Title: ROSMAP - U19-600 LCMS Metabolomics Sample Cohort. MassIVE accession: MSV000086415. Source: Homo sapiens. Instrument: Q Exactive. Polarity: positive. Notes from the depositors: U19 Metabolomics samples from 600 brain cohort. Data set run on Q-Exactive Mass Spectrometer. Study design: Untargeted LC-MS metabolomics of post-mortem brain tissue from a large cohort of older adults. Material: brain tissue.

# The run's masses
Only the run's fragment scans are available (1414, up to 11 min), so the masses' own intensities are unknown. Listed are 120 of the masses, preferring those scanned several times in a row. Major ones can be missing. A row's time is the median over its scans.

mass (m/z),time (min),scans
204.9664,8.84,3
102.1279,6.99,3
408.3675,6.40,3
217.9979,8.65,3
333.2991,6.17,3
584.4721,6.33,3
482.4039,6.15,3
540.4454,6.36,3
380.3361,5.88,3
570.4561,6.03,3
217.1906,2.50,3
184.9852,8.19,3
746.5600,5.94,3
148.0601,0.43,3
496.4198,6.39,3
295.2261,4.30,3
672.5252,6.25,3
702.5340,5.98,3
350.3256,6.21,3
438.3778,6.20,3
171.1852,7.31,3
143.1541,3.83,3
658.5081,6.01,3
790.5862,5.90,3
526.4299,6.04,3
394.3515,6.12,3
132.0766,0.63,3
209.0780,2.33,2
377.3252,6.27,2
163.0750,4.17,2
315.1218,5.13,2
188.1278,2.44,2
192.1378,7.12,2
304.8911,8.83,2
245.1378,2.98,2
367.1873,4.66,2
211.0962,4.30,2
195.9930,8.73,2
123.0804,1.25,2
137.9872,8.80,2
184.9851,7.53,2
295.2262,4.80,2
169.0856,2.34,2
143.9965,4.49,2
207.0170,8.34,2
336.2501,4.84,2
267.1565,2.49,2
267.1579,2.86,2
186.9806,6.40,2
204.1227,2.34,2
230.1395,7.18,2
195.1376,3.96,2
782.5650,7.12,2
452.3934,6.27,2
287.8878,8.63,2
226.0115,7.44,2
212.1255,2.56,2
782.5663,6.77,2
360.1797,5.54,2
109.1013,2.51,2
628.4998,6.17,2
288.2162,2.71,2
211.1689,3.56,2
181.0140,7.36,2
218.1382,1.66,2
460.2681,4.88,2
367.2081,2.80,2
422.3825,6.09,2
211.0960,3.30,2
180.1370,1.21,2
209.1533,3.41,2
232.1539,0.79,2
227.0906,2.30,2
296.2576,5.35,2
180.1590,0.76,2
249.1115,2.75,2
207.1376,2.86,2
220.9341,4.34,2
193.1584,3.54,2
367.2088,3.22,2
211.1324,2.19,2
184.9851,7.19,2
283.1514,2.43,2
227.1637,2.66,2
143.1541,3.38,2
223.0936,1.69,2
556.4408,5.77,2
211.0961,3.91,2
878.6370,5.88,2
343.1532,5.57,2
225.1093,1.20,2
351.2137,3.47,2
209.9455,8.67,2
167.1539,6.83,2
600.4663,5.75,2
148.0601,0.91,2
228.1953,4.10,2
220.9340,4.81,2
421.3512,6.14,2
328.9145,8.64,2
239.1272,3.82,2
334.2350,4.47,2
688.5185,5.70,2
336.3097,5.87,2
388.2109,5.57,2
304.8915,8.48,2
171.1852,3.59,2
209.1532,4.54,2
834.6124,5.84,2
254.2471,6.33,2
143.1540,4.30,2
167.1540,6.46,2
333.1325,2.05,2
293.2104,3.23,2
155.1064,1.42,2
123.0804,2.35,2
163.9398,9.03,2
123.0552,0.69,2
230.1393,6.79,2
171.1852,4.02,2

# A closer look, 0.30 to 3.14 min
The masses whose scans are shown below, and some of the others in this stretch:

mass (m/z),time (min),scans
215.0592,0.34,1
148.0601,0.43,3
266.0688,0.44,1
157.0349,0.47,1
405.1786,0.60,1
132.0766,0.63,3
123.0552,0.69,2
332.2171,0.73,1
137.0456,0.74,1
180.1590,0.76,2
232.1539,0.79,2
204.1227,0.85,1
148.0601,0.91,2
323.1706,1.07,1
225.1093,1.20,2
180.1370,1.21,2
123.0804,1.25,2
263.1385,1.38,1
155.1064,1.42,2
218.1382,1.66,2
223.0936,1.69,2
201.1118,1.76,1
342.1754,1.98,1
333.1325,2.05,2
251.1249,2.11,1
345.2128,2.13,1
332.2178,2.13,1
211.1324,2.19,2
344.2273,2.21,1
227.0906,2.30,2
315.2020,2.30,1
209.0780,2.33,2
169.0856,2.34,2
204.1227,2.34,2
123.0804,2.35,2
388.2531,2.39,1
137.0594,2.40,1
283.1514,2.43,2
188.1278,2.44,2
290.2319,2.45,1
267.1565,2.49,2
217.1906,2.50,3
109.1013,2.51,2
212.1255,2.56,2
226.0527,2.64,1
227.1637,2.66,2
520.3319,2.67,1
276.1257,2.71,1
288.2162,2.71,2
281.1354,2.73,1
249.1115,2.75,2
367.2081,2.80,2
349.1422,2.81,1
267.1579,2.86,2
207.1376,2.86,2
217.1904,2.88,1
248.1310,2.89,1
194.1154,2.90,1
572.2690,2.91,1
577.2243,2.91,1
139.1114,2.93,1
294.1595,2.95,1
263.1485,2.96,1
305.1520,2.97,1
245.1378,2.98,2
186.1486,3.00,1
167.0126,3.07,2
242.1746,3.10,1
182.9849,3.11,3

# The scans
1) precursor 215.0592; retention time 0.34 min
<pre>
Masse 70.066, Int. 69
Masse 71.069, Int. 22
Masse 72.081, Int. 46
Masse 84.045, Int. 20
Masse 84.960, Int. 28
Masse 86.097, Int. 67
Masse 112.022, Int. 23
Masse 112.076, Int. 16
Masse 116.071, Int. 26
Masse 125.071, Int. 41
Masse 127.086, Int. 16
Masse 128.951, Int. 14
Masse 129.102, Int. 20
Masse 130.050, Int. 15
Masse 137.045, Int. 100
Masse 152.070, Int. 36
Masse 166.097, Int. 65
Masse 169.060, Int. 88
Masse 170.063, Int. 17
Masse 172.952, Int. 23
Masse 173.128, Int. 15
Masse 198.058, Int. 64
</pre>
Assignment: Ion formula probably C7H11N4O2S+.
Peaks:
  70.066 = C4H8N+
  72.081 = C4H10N+
  84.045 = C4H6NO+
  112.022 = C5H6NS+
  112.076 = C6H10NO+
  116.071 = C5H10NO2+ (loss of C2HN3S)
  125.071 = C6H9N2O+ (loss of CH2N2OS)
  127.086 = C6H11N2O+ (loss of CN2OS)
  137.045 = C5H5N4O+ (loss of C2H6OS)
  152.070 = C6H8N4O+•
  198.058 = C7H10N4OS+•

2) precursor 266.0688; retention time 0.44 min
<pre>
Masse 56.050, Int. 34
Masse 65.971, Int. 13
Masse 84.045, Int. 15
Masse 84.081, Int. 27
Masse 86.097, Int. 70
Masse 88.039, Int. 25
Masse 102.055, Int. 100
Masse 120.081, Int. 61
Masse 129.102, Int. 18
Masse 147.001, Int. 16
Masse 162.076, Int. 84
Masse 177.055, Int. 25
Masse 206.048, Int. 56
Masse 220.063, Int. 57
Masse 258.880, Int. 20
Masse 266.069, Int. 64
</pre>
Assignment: C9H16NO6S+; most likely C9H15NO6S as [M+H]+. No structure assigned.
Peaks:
  56.050 = C3H6N+
  84.045 = C4H6NO+
  84.081 = C5H10N+
  86.097 = C5H12N+
  88.039 = C3H6NO2+
  102.055 = C4H8NO2+
  120.081 = C8H10N+
  162.076 = C6H12NO4+
  206.048 = C7H12NO4S+ (loss of C2H4O2)
  220.063 = C8H14NO4S+ (loss of CH2O2)
  266.069 = precursor

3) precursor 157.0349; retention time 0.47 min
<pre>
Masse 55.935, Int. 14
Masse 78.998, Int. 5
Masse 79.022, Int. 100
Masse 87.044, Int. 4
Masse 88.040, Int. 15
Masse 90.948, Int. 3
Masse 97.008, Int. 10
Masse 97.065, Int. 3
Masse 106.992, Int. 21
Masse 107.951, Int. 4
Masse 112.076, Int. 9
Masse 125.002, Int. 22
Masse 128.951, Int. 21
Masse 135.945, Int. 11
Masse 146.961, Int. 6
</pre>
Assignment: Ion formula probably C4H13O2S2+. Much of the strong signal is not assigned to this ion.

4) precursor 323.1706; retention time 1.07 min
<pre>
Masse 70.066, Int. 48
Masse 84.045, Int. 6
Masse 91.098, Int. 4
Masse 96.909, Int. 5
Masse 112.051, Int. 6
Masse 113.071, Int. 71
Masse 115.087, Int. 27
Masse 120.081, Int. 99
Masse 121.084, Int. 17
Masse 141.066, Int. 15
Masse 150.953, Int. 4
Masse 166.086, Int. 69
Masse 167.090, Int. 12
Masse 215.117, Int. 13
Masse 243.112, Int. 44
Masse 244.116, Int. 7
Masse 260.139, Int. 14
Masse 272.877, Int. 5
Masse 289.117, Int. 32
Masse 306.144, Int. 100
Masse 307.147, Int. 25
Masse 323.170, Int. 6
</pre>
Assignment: C15H23N4O4+; most likely C15H22N4O4 as [M+H]+. No structure assigned. Class: Carboxylic acids and derivatives.
Ranked candidates for C15H22N4O4 [M+H]+:
  NC(=O)NCCCC(N)C(=O)NC(Cc1ccccc1)C(=O)O (in silico): 0.21
  none of these: 0.79
Peaks:
  70.066 = C4H8N+
  84.045 = C4H6NO+
  112.051 = C4H6N3O+
  113.071 = C5H9N2O+
  115.087 = C5H11N2O+
  120.081 = C8H10N+
  141.066 = C6H9N2O2+
  166.086 = C9H12NO2+
  215.117 = C13H15N2O+
  243.112 = C14H15N2O2+
  260.139 = C14H18N3O2+ (loss of CH5NO2)
  306.144 = C15H20N3O4+ (loss of NH3)
  323.170 = precursor

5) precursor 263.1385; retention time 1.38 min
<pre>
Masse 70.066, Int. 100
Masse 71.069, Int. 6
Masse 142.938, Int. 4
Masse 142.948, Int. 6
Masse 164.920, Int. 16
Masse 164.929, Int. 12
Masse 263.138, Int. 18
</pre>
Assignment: C14H19N2O3+; most likely C14H18N2O3 as [M+H]+. No structure assigned.
Ranked candidates for C14H18N2O3 [M+H]+:
  Prolylyphenylalanine, O=C(O)C(Cc1ccccc1)NC(=O)C1CCCN1: 0.46
  none of these: 0.54
Peaks:
  70.066 = C4H8N+
  263.138 = precursor

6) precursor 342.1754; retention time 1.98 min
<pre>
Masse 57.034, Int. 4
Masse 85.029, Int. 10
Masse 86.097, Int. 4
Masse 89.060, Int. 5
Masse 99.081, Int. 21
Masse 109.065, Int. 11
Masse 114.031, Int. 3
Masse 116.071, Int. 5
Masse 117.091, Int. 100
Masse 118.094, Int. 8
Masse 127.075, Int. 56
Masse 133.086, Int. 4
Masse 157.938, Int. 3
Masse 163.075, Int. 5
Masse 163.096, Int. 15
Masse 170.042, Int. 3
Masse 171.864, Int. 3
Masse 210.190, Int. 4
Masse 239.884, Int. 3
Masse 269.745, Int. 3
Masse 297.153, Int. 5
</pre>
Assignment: C13H28NO9+; most likely C13H24O9 as [M+NH4]+. No structure assigned.
Peaks:
  57.034 = C3H5O+
  85.029 = C4H5O2+
  89.060 = C4H9O2+
  99.081 = C6H11O+
  109.065 = C7H9O+
  117.091 = C6H13O2+
  127.075 = C7H11O2+
  163.075 = C10H11O2+
  163.096 = C7H15O4+

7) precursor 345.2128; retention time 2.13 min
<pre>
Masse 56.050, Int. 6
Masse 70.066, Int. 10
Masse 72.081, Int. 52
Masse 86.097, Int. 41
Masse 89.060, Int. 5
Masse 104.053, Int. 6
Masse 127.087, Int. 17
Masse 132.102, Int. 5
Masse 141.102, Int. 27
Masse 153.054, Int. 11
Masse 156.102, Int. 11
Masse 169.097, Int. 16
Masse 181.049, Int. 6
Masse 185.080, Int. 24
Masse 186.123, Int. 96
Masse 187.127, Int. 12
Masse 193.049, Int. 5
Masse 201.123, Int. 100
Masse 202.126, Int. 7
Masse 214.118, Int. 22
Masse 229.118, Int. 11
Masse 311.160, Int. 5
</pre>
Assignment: C15H29N4O5+; most likely C15H28N4O5 as [M+H]+. No structure assigned.
Peaks:
  56.050 = C3H6N+
  70.066 = C4H8N+
  72.081 = C4H10N+
  86.097 = C5H12N+
  89.060 = C4H9O2+
  127.087 = C6H11N2O+
  132.102 = C6H14NO2+
  141.102 = C7H13N2O+
  153.054 = C8H9O3+
  156.102 = C8H14NO2+
  169.097 = C8H13N2O2+
  181.049 = C9H9O4+
  185.080 = C9H13O4+
  186.123 = C8H16N3O2+
  201.123 = C9H17N2O3+
  214.118 = C9H16N3O3+
  229.118 = C10H17N2O4+

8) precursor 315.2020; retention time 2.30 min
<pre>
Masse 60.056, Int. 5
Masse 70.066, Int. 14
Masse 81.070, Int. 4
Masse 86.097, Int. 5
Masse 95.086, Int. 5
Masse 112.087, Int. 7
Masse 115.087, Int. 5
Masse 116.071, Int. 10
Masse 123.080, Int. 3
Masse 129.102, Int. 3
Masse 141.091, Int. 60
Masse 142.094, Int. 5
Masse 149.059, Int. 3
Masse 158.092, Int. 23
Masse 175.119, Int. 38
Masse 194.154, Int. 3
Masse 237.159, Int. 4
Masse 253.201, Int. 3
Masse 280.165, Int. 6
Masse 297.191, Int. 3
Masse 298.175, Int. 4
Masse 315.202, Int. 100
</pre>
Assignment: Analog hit: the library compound | CCCC=CC(=O)NC(CCCNC(=N)N)C(=O)O | [M+H]+ | delta +44.0262 | +C2H4O. Likely C14H26N4O4, observed as [M+H]+. The link is tentative.
Peaks:
  70.066 = C4H8N+
  86.097 = C5H12N+
  112.087 = C5H10N3+
  115.087 = C5H11N2O+
  116.071 = C5H10NO2+
  123.080 = C8H11O+
  141.091 = C8H13O2+
  158.092 = C6H12N3O2+
  175.119 = C6H15N4O2+
  237.159 = C13H21N2O2+ (loss of CH6N2O2)
  297.191 = C14H25N4O3+ (loss of H2O)
  298.175 = C14H24N3O4+ (loss of NH3)
  315.202 = precursor

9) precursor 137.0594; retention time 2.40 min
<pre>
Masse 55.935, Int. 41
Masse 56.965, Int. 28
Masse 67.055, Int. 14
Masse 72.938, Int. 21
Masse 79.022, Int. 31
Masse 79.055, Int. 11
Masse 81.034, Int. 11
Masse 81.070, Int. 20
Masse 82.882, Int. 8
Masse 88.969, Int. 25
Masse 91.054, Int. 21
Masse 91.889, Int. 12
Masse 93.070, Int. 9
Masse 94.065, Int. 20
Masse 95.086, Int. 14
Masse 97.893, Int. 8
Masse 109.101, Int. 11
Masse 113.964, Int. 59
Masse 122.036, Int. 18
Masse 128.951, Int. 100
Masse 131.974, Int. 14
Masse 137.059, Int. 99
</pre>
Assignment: C8H9O2+; most likely C8H8O2 as [M+H]+. No structure assigned. Much of the strong signal is not assigned to this ion.

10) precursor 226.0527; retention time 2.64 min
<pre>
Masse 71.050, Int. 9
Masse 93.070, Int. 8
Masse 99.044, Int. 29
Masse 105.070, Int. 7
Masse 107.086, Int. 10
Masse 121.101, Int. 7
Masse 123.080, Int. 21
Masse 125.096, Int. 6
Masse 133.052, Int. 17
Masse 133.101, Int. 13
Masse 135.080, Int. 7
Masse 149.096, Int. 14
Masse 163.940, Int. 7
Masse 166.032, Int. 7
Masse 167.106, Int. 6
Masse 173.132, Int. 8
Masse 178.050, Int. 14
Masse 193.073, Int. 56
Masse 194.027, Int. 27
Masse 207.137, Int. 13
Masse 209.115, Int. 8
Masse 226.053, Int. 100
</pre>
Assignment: Ion C10H12NO3S+; neutral C10H11NO3S, RDBE 6; structure open.
Peaks:
  71.050 = C4H7O+
  93.070 = C7H9+
  99.044 = C5H7O2+
  105.070 = C8H9+
  107.086 = C8H11+
  123.080 = C8H11O+
  133.052 = C8H7NO+•
  135.080 = C9H11O+ (loss of CHNO2S)
  166.032 = C8H8NOS+ (loss of C2H4O2)
  178.050 = C9H8NO3+ (loss of CH4S)
  193.073 = C10H11NO3+•
  194.027 = C9H8NO2S+ (loss of CH4O)
  226.053 = precursor

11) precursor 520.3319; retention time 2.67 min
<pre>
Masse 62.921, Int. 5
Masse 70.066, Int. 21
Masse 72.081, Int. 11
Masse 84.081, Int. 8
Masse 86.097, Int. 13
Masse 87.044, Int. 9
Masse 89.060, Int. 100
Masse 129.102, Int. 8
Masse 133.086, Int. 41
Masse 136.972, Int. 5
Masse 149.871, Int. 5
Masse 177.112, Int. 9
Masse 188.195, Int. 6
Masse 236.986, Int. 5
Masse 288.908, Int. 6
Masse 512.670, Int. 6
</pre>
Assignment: Composition C22H50NO12+; not identified further.
Peaks:
  87.044 = C4H7O2+
  89.060 = C4H9O2+
  133.086 = C6H13O3+
  177.112 = C8H17O4+

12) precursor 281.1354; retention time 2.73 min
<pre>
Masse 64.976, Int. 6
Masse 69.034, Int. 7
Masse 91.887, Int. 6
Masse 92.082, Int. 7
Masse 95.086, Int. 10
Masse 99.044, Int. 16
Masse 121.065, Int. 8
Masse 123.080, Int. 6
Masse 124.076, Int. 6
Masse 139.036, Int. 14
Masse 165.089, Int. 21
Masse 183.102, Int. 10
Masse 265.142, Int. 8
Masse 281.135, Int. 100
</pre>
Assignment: C13H22NaO5+; most likely C13H22O5 as [M+Na]+. No structure assigned. Another ion of the same compound would help confirm this.
Peaks:
  69.034 = C4H5O+
  95.086 = C7H11+
  99.044 = C5H7O2+
  121.065 = C8H9O+
  123.080 = C8H11O+
  139.036 = C5H8NaO3+
  165.089 = C8H14NaO2+
  183.102 = C10H15O3+ (loss of C3H7NaO2)
  281.135 = precursor

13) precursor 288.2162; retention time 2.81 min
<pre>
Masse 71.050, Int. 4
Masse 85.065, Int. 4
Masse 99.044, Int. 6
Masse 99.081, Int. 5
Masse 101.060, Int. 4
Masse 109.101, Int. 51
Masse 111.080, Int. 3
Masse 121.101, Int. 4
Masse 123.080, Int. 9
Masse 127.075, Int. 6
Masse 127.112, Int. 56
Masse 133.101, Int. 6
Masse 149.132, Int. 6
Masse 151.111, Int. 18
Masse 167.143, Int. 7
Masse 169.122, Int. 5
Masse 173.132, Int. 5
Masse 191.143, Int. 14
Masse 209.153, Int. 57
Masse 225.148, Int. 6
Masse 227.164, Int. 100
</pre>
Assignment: Ion formula probably C15H30NO4+.
Peaks:
  71.050 = C4H7O+
  85.065 = C5H9O+
  99.044 = C5H7O2+
  99.081 = C6H11O+
  109.101 = C8H13+
  121.101 = C9H13+
  123.080 = C8H11O+
  127.075 = C7H11O2+
  127.112 = C8H15O+
  133.101 = C10H13+
  149.132 = C11H17+
  151.111 = C10H15O+
  167.143 = C11H19O+
  169.122 = C10H17O2+
  173.132 = C13H17+
  191.143 = C13H19O+
  209.153 = C13H21O2+
  225.148 = C13H21O3+
  227.164 = C13H23O3+ (loss of C2H7NO)

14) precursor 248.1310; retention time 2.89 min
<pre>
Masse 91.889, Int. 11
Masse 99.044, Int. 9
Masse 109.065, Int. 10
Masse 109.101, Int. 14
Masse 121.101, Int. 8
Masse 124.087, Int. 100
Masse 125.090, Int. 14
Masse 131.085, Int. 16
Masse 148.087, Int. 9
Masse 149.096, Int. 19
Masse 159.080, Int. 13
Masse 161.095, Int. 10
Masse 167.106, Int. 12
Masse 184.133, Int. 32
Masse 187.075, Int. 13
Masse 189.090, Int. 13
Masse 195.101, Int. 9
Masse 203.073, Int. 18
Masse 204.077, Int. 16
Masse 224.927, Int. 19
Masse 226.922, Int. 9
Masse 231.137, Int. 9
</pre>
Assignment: Precursor loses C2H7N to 203.073. Fragments with one fitting formula: 109.101 C8H13+, 99.044 C5H7O2+.

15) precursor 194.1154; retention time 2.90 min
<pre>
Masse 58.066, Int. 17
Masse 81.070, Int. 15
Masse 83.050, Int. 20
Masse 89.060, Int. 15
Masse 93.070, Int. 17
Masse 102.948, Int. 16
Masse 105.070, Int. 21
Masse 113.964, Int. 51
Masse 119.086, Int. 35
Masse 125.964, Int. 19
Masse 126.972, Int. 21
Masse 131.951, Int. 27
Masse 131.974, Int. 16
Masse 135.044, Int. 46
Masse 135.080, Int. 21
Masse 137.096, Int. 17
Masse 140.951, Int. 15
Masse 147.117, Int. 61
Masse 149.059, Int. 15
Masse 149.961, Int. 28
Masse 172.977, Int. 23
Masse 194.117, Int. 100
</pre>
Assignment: Reads as inorganic or metal-containing ion. This scan alone may not settle the call.

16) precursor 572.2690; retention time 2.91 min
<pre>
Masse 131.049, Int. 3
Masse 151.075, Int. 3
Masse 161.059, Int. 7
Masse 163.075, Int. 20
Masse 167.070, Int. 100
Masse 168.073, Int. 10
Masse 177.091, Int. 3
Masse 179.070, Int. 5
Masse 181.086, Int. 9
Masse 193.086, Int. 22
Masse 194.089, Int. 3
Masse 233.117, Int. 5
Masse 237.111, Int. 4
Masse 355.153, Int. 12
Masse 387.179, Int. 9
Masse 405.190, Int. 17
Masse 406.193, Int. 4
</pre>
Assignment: Tentatively Ssioriside, COc1cc(CC(CO)C(COC2OCC(O)C(O)C2O)Cc2cc(OC)c(O)c(OC)c2)cc(OC)c1O or a related isomer (C27H38O12, [M+NH4]+).
Peaks:
  161.059 = C10H9O2+
  163.075 = C10H11O2+
  167.070 = C9H11O3+
  179.070 = C10H11O3+
  181.086 = C10H13O3+
  193.086 = C11H13O3+
  233.117 = C14H17O3+
  237.111 = C13H17O4+
  405.190 = C22H29O7+

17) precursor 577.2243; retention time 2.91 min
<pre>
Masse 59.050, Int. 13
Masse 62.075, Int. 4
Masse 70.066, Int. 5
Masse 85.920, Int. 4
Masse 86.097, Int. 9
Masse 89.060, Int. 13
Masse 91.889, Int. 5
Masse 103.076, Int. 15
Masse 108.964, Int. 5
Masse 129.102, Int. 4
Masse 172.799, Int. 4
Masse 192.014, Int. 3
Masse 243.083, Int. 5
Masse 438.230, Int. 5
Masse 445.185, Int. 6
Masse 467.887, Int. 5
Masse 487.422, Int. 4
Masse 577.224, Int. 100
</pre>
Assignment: Appears at about the same time as scan 16, and the two masses fit one molecule, C27H38O12, as [M+NH4]+ there and [M+Na]+ here. Without that clue: Fragments with one fitting formula: 129.102 C6H13N2O+, 103.076 C5H11O2+, 89.060 C4H9O2+, 86.097 C5H12N+.

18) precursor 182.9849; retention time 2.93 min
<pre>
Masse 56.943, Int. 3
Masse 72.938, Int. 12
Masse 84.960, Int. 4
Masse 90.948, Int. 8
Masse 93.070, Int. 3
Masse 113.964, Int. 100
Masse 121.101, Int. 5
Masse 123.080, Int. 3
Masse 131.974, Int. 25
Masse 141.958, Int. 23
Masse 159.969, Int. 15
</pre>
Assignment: Reads as inorganic or metal-containing ion.

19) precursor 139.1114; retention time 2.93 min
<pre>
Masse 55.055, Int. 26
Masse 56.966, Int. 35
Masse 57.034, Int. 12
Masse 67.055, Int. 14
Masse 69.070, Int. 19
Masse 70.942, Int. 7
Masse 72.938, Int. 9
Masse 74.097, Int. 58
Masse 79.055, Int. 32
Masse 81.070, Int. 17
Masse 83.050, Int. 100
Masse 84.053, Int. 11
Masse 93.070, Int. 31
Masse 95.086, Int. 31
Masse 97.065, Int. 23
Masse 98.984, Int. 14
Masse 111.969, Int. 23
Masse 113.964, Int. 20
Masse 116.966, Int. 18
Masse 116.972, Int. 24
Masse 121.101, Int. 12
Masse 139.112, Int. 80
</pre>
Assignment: C9H15O+; most likely C9H14O as [M+H]+. No structure assigned.
Ranked candidates for C9H14O [M+H]+:
  Trans,cis-2,6-Nonadienal, CCC=CCCC=CC=O: 0.09
  2-pentylfuran, CCCCCc1ccco1: 0.04
  none of these: 0.87
Peaks:
  55.055 = C4H7+ (loss of C5H8O)
  57.034 = C3H5O+ (loss of C6H10)
  67.055 = C5H7+ (loss of C4H8O)
  69.070 = C5H9+ (loss of C4H6O)
  79.055 = C6H7+ (loss of C3H8O)
  81.070 = C6H9+ (loss of C3H6O)
  83.050 = C5H7O+ (loss of C4H8)
  93.070 = C7H9+ (loss of C2H6O)
  95.086 = C7H11+ (loss of C2H4O)
  97.065 = C6H9O+ (loss of C3H6)
  121.101 = C9H13+ (loss of H2O)
  139.112 = precursor

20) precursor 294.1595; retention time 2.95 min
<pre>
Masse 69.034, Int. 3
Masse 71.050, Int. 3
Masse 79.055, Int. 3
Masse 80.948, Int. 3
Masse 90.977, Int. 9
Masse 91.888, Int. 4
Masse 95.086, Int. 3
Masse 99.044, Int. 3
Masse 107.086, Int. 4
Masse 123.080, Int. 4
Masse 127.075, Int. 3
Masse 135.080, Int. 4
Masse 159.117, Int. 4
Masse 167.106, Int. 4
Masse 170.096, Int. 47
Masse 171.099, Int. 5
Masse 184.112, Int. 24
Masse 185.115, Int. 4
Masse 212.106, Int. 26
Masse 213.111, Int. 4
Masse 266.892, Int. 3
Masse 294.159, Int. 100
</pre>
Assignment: Level 3: C18H19N3O | [M+H]+ | ondansetron or isomer | Cc1nccn1CC1CCc2c(c3ccccc3n2C)C1=O.
Peaks:
  170.096 = C12H12N+
  184.112 = C13H14N+
  212.106 = C14H14NO+ (loss of C4H6N2)
  294.159 = precursor

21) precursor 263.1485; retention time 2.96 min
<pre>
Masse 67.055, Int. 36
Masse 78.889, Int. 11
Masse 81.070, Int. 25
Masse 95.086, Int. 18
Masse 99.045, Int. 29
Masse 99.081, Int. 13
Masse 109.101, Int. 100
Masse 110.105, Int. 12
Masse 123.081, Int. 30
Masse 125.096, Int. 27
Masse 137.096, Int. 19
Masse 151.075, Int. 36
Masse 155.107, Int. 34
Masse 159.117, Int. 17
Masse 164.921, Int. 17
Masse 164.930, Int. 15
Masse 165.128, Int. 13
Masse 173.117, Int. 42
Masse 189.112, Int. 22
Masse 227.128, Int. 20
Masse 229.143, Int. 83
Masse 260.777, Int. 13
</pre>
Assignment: C12H23O6+; most likely C12H22O6 as [M+H]+. No structure assigned.
Peaks:
  67.055 = C5H7+
  81.070 = C6H9+
  95.086 = C7H11+
  99.045 = C5H7O2+
  99.081 = C6H11O+
  109.101 = C8H13+
  123.081 = C8H11O+
  125.096 = C8H13O+
  137.096 = C9H13O+
  151.075 = C9H11O2+
  155.107 = C9H15O2+
  165.128 = C11H17O+
  173.117 = C9H17O3+ (loss of C3H6O3)
  189.112 = C9H17O4+ (loss of C3H6O2)
  227.128 = C12H19O4+ (loss of 2 H2O)

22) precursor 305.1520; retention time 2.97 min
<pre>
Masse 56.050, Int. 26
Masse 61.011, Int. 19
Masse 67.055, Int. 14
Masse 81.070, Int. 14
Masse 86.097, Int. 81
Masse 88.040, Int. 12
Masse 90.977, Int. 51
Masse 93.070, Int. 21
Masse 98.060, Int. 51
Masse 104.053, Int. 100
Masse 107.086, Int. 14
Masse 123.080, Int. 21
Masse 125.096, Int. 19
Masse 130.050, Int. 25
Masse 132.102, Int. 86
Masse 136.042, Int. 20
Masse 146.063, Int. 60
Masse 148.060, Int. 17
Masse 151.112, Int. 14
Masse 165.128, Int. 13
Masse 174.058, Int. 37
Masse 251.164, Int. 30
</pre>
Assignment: C13H25N2O4S+; most likely C13H24N2O4S as [M+H]+. No structure assigned.
Ranked candidates for C13H24N2O4S [M+H]+:
  N-acetyl-methionyl-leucine, CSCCC(NC(C)=O)C(=O)NC(CC(C)C)C(=O)O: 0.35
  N-acetyl-methionyl-isoleucine, CCC(C)C(NC(=O)C(CCSC)NC(C)=O)C(=O)O: 0.09
  none of these: 0.56
Peaks:
  56.050 = C3H6N+
  61.011 = C2H5S+
  67.055 = C5H7+
  81.070 = C6H9+
  86.097 = C5H12N+
  88.040 = C3H6NO2+
  93.070 = C7H9+
  98.060 = C5H8NO+
  104.053 = C4H10NS+
  107.086 = C8H11+
  123.080 = C8H11O+
  125.096 = C8H13O+
  130.050 = C5H8NO3+
  132.102 = C6H14NO2+
  136.042 = C4H10NO2S+
  146.063 = C6H12NOS+
  148.060 = C5H10NO4+
  151.112 = C10H15O+
  165.128 = C11H17O+
  174.058 = C7H12NO2S+

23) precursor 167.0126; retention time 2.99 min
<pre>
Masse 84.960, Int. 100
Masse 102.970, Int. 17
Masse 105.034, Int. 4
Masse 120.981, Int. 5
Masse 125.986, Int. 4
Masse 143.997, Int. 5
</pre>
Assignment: Reads as inorganic or metal-containing ion.

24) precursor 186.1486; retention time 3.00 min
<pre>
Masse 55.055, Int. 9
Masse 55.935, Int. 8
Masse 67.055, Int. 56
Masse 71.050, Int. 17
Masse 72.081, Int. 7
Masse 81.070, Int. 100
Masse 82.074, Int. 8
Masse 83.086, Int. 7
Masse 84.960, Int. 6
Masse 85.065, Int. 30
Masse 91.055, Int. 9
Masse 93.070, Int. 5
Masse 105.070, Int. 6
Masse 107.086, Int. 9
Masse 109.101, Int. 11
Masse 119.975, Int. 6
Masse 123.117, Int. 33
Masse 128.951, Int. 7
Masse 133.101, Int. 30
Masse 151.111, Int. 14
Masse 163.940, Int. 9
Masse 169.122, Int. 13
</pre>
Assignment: C10H20NO2+; most likely C10H16O2 as [M+NH4]+. No structure assigned.
Peaks:
  55.055 = C4H7+
  67.055 = C5H7+
  71.050 = C4H7O+
  81.070 = C6H9+
  83.086 = C6H11+
  85.065 = C5H9O+
  91.055 = C7H7+
  93.070 = C7H9+
  105.070 = C8H9+
  107.086 = C8H11+
  109.101 = C8H13+ (loss of C2H7NO2)
  123.117 = C9H15+ (loss of CH5NO2)
  133.101 = C10H13+ (loss of 2 H2O + NH3)
  151.111 = C10H15O+ (loss of H2O + NH3)
  169.122 = C10H17O2+ (loss of NH3)

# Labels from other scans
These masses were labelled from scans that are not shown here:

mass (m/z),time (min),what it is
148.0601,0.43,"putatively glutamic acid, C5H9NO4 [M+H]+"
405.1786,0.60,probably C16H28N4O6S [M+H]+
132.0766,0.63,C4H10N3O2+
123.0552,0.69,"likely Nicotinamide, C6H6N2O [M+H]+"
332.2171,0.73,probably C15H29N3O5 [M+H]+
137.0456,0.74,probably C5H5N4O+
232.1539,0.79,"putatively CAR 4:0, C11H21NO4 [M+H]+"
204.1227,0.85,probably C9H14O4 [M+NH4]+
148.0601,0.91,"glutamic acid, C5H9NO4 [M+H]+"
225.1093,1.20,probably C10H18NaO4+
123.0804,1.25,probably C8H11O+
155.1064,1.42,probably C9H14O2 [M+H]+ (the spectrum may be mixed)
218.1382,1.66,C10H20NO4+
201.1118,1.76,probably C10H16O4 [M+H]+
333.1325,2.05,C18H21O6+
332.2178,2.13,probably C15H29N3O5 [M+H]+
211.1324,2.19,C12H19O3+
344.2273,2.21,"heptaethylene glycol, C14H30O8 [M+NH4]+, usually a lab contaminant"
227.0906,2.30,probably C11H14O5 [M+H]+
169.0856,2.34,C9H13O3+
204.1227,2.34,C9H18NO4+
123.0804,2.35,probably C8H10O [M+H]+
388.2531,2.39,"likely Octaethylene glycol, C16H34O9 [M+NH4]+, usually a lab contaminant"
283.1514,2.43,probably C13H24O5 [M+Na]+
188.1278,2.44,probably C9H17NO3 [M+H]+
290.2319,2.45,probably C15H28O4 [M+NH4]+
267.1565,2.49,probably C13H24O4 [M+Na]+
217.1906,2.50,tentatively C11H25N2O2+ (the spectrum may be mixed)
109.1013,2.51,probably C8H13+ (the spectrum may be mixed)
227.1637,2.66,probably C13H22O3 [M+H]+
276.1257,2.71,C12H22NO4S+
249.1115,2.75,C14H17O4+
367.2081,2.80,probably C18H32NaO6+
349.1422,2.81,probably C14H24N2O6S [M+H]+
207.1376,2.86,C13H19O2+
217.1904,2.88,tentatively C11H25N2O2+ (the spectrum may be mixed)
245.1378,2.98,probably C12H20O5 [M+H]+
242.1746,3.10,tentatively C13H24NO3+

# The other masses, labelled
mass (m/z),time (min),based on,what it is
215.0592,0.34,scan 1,tentatively C7H11N4O2S+
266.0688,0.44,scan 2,probably C9H15NO6S [M+H]+
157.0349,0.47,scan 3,tentatively C4H13O2S2+ (the spectrum may be mixed)
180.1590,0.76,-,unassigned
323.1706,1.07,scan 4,probably C15H22N4O4 [M+H]+
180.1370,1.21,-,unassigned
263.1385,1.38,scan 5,probably C14H18N2O3 [M+H]+
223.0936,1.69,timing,probably [M+Na]+ of the molecule that gives 201.1118 (C10H16O4)
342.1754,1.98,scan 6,probably C13H24O9 [M+NH4]+
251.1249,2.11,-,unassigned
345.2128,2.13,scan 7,probably C15H28N4O5 [M+H]+
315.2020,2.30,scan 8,probably C14H26N4O4 [M+H]+
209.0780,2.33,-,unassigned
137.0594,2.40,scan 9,probably C8H8O2 [M+H]+ (the spectrum may be mixed)
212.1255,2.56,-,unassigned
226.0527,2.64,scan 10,C10H12NO3S+
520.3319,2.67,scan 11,C22H50NO12+
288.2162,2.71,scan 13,tentatively C15H30NO4+
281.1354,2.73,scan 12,probably C13H22O5 [M+Na]+
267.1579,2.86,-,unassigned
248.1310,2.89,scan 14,unassigned
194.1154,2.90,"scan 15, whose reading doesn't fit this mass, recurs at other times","unassigned (perhaps background, or a peak's tail)"
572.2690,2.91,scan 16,"tentatively Ssioriside or an isomer, C27H38O12 [M+NH4]+"
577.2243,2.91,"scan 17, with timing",probably [M+Na]+ of the molecule that gives 572.2690 (tentatively Ssioriside or an isomer)
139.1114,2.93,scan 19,probably C9H14O [M+H]+
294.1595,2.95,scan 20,"tentatively ondansetron or an isomer, C18H19N3O [M+H]+"
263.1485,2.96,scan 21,probably C12H22O6 [M+H]+
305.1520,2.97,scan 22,probably C13H24N2O4S [M+H]+
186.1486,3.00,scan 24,probably C10H16O2 [M+NH4]+
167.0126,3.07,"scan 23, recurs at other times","probably an inorganic or metal-containing ion (perhaps background, or a peak's tail)"
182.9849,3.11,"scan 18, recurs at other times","probably an inorganic or metal-containing ion (perhaps background, or a peak's tail)"

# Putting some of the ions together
- At 1.76 min, 2 masses probably come from one molecule, C10H16O4: 201.1118 [M+H]+ and 223.0936 [M+Na]+.
- At 2.91 min, 2 masses probably come from one molecule, tentatively Ssioriside or an isomer (C27H38O12): 572.2690 [M+NH4]+ and 577.2243 [M+Na]+.